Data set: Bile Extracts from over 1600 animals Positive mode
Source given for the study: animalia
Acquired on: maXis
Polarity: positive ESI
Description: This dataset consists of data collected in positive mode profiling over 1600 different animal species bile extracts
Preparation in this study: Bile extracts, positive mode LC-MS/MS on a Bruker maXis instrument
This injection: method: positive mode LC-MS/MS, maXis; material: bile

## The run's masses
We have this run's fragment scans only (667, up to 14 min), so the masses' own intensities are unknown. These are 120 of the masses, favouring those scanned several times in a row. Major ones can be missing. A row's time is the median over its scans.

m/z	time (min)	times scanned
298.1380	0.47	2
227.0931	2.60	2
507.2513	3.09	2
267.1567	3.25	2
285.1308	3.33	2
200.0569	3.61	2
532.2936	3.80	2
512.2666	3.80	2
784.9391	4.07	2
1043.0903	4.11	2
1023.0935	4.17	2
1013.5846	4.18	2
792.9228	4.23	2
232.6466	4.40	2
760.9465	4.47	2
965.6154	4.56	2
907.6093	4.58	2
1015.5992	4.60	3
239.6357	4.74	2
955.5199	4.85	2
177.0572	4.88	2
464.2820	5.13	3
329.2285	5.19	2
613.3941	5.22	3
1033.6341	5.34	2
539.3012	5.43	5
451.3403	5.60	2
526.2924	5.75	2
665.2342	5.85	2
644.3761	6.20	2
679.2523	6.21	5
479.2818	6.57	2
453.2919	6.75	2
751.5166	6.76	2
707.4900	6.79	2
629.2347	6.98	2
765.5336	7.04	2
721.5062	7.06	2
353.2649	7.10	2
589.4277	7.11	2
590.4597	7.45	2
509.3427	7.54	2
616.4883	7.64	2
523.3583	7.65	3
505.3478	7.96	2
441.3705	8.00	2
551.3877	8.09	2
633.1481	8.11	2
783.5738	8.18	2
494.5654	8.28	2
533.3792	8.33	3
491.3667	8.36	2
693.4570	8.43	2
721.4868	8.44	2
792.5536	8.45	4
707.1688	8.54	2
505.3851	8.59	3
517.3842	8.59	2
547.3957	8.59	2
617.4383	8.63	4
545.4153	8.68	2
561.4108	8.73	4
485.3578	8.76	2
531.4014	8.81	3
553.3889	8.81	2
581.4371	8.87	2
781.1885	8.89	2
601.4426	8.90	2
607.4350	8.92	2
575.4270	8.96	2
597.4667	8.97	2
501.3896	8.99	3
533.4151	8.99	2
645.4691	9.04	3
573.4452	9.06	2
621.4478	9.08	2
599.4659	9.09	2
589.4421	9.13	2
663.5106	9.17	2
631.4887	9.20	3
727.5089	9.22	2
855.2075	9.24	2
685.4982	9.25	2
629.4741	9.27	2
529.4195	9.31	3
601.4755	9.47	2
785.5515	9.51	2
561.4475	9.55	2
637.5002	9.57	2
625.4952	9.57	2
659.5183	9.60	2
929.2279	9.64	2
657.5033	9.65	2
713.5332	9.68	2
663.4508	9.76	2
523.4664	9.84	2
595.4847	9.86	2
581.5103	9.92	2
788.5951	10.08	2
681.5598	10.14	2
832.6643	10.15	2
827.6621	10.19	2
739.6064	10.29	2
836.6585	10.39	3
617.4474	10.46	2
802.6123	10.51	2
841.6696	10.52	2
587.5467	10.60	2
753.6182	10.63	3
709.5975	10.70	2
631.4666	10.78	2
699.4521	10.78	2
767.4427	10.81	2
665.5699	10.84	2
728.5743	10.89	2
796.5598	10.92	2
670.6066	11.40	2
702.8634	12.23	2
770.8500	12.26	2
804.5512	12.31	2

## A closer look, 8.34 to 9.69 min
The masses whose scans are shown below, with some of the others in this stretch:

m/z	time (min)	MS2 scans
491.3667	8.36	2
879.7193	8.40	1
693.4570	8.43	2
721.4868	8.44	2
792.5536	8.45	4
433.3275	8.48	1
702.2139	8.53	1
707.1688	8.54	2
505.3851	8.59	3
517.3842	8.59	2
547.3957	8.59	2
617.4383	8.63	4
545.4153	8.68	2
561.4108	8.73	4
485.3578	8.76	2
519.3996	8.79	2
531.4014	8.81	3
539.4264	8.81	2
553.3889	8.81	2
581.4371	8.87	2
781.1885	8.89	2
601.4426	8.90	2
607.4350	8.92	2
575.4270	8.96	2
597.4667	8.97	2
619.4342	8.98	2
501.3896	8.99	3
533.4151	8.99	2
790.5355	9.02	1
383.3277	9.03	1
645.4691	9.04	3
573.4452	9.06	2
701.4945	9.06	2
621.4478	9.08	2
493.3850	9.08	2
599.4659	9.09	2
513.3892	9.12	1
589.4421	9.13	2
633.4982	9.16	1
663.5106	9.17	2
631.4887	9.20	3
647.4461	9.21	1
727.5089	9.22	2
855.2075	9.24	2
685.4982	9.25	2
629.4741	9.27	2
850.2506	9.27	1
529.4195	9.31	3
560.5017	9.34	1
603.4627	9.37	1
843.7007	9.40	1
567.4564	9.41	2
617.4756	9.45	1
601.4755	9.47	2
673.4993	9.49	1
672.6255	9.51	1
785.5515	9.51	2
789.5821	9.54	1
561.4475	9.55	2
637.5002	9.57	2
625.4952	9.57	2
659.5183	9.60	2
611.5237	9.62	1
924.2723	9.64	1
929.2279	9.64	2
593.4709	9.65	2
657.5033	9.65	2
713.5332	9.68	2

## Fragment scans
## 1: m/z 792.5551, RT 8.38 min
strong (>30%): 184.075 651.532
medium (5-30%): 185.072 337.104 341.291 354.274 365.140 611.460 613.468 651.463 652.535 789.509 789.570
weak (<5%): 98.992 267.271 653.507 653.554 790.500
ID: Best ion formula, uncertain: C45H79NO8P+. Likely class: Glycerophospholipids.
Fragment ions: 184.075: C12H10NO+; 354.274: C17H41NO4P+; 365.140: C22H21O5+; 653.554: C43H73O4+ (loss of C2H6NO4P)

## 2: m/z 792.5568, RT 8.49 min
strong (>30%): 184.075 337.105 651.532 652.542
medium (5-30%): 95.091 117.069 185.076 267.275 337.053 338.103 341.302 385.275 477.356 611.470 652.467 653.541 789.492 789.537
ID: Best ion formula, uncertain: C45H79NO8P+. Likely class: Glycerophospholipids.
Fragment ions: 117.069: C9H9+; 184.075: C12H10NO+; 338.103: C19H16NO5+; 385.275: C25H37O3+; 477.356: C29H49O5+; 652.467: C37H67NO6P+ (loss of C8H12O2); 652.542: C39H75NO4P+ (loss of C6H4O4)

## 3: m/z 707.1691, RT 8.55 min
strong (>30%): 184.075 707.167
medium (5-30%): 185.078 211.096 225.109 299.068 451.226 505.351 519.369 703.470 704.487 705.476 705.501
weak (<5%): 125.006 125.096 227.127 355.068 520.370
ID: Reads as siloxane background ion. A better scan would help confirm this.

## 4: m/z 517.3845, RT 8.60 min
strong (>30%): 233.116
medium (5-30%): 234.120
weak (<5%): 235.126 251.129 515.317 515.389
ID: Ion C30H54NaO5+, likely [M+Na]+ of C30H54O5; structure open.
Fragment ions: 233.116: C14H17O3+

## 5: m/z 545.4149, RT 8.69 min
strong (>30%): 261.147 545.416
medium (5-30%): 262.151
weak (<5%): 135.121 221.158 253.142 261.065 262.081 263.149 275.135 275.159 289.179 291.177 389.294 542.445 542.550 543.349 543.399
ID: Best ion formula, uncertain: C32H58NaO5+.

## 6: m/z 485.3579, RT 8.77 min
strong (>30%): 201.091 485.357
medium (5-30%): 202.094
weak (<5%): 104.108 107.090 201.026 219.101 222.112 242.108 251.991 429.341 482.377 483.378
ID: Ranked ion formulas (unconfirmed): C26H49N2O6+, score 0.18. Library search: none.

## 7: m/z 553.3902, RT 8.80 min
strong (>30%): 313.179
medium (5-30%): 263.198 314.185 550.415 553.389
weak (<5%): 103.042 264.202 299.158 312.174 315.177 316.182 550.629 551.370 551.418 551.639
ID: Ion C30H58NaO5S+, likely [M+Na]+ of C30H58O5S; structure open.
Fragment ions: 313.179: C15H30NaO3S+; 553.389: precursor
Structure candidates for C30H58O5S [M+Na]+, most likely first: Didodecyl 3,3'-sulphinylbispropionate, CCCCCCCCCCCCOC(=O)CC[S+]([O-])CCC(=O)OCCCCCCCCCCCC, p=0.37; something else, p=0.63

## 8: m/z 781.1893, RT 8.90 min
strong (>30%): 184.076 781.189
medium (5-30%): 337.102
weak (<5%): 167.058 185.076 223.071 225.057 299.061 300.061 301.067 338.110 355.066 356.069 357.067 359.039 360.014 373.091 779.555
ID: Reads as siloxane background ion. A better scan would help confirm this.

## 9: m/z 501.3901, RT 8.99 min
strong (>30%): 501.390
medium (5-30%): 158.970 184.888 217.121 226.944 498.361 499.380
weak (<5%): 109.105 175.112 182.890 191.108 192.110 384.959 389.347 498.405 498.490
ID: Best ion formula, uncertain: C30H54NaO4+. A better scan would help confirm this.

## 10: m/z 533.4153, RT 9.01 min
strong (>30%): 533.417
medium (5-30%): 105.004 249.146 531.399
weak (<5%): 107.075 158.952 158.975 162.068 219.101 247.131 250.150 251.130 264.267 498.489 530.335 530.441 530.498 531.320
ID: Best ion formula, uncertain: C31H58NaO5+. A better scan would help confirm this.

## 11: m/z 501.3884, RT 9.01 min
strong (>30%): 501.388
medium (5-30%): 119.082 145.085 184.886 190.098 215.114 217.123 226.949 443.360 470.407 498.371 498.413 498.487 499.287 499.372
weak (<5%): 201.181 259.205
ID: Best ion formula, uncertain: C30H54NaO4+. A better scan would help confirm this.

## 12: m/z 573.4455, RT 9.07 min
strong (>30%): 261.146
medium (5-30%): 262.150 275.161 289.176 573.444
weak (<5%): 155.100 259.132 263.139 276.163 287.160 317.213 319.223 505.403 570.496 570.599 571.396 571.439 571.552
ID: Ranked ion formulas (unconfirmed): C31H61N2O7+, score 0.13. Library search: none.

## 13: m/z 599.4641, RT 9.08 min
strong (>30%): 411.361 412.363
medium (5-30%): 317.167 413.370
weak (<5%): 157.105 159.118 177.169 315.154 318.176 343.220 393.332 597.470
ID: Best ion formula, uncertain: C36H64NaO5+. A better scan would help confirm this.

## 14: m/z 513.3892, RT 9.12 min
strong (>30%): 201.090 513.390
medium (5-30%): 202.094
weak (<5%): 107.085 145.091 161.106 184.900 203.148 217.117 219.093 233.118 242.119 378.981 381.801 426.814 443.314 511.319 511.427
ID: Ranked ion formulas (unconfirmed): C28H53N2O6+, score 0.25. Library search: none.

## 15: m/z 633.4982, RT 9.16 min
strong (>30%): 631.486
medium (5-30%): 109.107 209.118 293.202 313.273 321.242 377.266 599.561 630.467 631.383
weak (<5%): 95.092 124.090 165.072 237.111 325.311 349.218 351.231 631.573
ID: Best ion formula, uncertain: C37H68NaO6+. What was isolated is the M+2 isotope of that ion.

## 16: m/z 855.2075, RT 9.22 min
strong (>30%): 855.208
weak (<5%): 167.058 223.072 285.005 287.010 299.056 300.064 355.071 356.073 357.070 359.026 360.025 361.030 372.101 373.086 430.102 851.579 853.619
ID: Best ion formula, uncertain: C42H40NaO18+. A better scan would help confirm this.
Fragment ions: 223.072: C13H12NaO2+; 300.064: C16H12O6+•; 359.026: C13H11O12+; 855.208: precursor

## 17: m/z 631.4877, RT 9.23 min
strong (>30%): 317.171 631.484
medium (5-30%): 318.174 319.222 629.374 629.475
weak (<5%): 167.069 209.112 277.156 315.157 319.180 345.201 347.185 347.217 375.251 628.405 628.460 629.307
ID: Best ion formula, uncertain: C37H68NaO6+.
Fragment ions: 317.171: C17H26NaO4+; 319.222: C18H32NaO3+; 631.484: precursor

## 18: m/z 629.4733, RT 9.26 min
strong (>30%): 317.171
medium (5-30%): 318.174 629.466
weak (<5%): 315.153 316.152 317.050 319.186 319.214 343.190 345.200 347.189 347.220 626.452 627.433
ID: Best ion formula, uncertain: C37H66NaO6+.
Fragment ions: 317.171: C17H26NaO4+

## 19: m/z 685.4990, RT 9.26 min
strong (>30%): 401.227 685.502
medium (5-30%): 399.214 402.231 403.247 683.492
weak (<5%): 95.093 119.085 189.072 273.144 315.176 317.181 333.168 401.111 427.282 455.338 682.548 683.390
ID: Best ion formula, uncertain: C40H70NaO7+.
Fragment ions: 399.214: C22H32NaO5+; 401.227: C22H34NaO5+; 685.502: precursor

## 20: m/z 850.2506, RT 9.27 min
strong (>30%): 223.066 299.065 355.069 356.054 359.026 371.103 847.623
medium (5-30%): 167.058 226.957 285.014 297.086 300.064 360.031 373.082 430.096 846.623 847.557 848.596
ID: Reads as siloxane background ion. A better scan would help confirm this.

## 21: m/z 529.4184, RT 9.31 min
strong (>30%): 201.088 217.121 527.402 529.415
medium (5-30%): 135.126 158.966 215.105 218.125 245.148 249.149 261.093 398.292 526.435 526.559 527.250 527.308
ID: Ranked ion formulas (unconfirmed): C29H57N2O6+, score 0.36. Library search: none.

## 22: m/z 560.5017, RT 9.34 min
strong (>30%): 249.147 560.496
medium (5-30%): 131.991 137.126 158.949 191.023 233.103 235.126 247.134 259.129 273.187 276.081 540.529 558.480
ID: Ion formula C34H67NNaO3+; adduct and structure open. Another ion of the same compound would help confirm this.

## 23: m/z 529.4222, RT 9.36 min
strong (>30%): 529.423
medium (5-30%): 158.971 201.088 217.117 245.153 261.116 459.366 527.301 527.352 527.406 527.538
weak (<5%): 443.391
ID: Ranked ion formulas (unconfirmed): C29H57N2O6+, score 0.09. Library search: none.

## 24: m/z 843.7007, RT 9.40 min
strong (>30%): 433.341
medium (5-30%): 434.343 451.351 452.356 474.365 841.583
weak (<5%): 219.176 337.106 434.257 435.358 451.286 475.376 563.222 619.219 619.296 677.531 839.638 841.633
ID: Best ion formula, uncertain: C58H92NaO2+.
Fragment ions: 433.341: C29H46NaO+; 451.351: C29H48NaO2+

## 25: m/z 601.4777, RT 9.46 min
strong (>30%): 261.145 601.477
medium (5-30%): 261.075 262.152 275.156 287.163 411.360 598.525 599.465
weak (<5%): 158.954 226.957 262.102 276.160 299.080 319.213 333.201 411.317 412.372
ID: Ranked ion formulas (unconfirmed): C33H65N2O7+, score 0.17. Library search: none.

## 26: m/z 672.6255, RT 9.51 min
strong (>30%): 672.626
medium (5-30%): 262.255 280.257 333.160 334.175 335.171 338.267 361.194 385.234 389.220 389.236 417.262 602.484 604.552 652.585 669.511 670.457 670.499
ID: Ion formula C42H83NNaO3+; adduct and structure open. Another ion of the same compound would help confirm this.

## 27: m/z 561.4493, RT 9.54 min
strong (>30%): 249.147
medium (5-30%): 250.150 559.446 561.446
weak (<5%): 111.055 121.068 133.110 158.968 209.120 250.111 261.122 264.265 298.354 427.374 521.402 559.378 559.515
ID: Best ion formula, uncertain: C33H62NaO5+.

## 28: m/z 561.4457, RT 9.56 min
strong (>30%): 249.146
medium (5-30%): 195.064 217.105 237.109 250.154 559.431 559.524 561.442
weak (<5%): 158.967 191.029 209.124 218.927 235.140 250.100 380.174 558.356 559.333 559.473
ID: Best ion formula, uncertain: C33H62NaO5+. A better scan would help confirm this.
Fragment ions: 237.109: C11H18NaO4+; 249.146: C13H22NaO3+; 561.442: precursor

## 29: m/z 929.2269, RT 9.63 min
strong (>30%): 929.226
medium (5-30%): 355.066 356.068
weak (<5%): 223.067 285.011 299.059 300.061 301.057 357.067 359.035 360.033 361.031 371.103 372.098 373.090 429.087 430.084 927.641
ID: Reads as siloxane background ion.

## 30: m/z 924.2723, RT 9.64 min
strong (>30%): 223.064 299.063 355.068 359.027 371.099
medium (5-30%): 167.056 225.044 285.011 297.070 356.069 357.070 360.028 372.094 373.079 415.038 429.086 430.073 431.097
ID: Reads as siloxane background ion.

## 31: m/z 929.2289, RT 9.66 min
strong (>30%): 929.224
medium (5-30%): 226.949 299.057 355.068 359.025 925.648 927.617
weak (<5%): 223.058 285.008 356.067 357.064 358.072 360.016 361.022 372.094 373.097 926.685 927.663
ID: Reads as siloxane background ion. A better scan would help confirm this.

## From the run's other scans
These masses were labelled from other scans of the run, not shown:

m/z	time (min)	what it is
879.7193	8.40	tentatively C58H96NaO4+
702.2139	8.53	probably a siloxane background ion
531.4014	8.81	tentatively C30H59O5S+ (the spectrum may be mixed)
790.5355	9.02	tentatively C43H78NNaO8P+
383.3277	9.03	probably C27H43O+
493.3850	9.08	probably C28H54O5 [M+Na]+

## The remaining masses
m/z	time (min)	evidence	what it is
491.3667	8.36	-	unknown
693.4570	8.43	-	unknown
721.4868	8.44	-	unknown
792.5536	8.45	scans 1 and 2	tentatively C45H79NO8P+
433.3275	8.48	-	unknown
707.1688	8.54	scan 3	probably a siloxane background ion
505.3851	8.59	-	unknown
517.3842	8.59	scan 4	probably C30H54O5 [M+Na]+
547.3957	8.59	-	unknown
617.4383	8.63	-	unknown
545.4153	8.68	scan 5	tentatively C32H58NaO5+
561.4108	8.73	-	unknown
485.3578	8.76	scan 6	unknown
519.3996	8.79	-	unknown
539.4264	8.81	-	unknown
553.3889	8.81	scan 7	probably C30H58O5S [M+Na]+
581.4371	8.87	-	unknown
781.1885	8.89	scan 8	probably a siloxane background ion
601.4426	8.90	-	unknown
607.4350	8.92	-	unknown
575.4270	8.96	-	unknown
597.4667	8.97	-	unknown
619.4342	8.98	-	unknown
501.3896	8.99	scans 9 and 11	tentatively C30H54NaO4+
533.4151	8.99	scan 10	tentatively C31H58NaO5+
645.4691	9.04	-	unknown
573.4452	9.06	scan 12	unknown
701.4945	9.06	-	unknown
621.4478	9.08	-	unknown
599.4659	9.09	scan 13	tentatively C36H64NaO5+
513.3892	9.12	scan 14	unknown
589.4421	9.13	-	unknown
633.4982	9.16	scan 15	perhaps an isotope peak of C37H68NaO6+
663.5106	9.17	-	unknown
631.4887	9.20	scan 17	tentatively C37H68NaO6+
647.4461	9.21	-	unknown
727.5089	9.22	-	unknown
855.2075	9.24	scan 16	tentatively C42H40NaO18+
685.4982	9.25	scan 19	tentatively C40H70NaO7+
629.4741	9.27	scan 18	tentatively C37H66NaO6+
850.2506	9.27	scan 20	probably a siloxane background ion
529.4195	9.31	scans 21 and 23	unknown
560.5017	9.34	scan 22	probably C34H67NNaO3+
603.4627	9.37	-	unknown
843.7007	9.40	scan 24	tentatively C58H92NaO2+
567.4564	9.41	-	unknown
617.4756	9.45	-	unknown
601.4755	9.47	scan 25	unknown
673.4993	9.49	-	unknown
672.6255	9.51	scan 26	probably C42H83NNaO3+
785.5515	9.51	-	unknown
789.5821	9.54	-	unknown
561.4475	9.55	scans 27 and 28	tentatively C33H62NaO5+
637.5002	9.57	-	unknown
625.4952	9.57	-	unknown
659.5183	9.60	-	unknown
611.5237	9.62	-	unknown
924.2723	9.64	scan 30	probably a siloxane background ion
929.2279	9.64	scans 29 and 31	probably a siloxane background ion
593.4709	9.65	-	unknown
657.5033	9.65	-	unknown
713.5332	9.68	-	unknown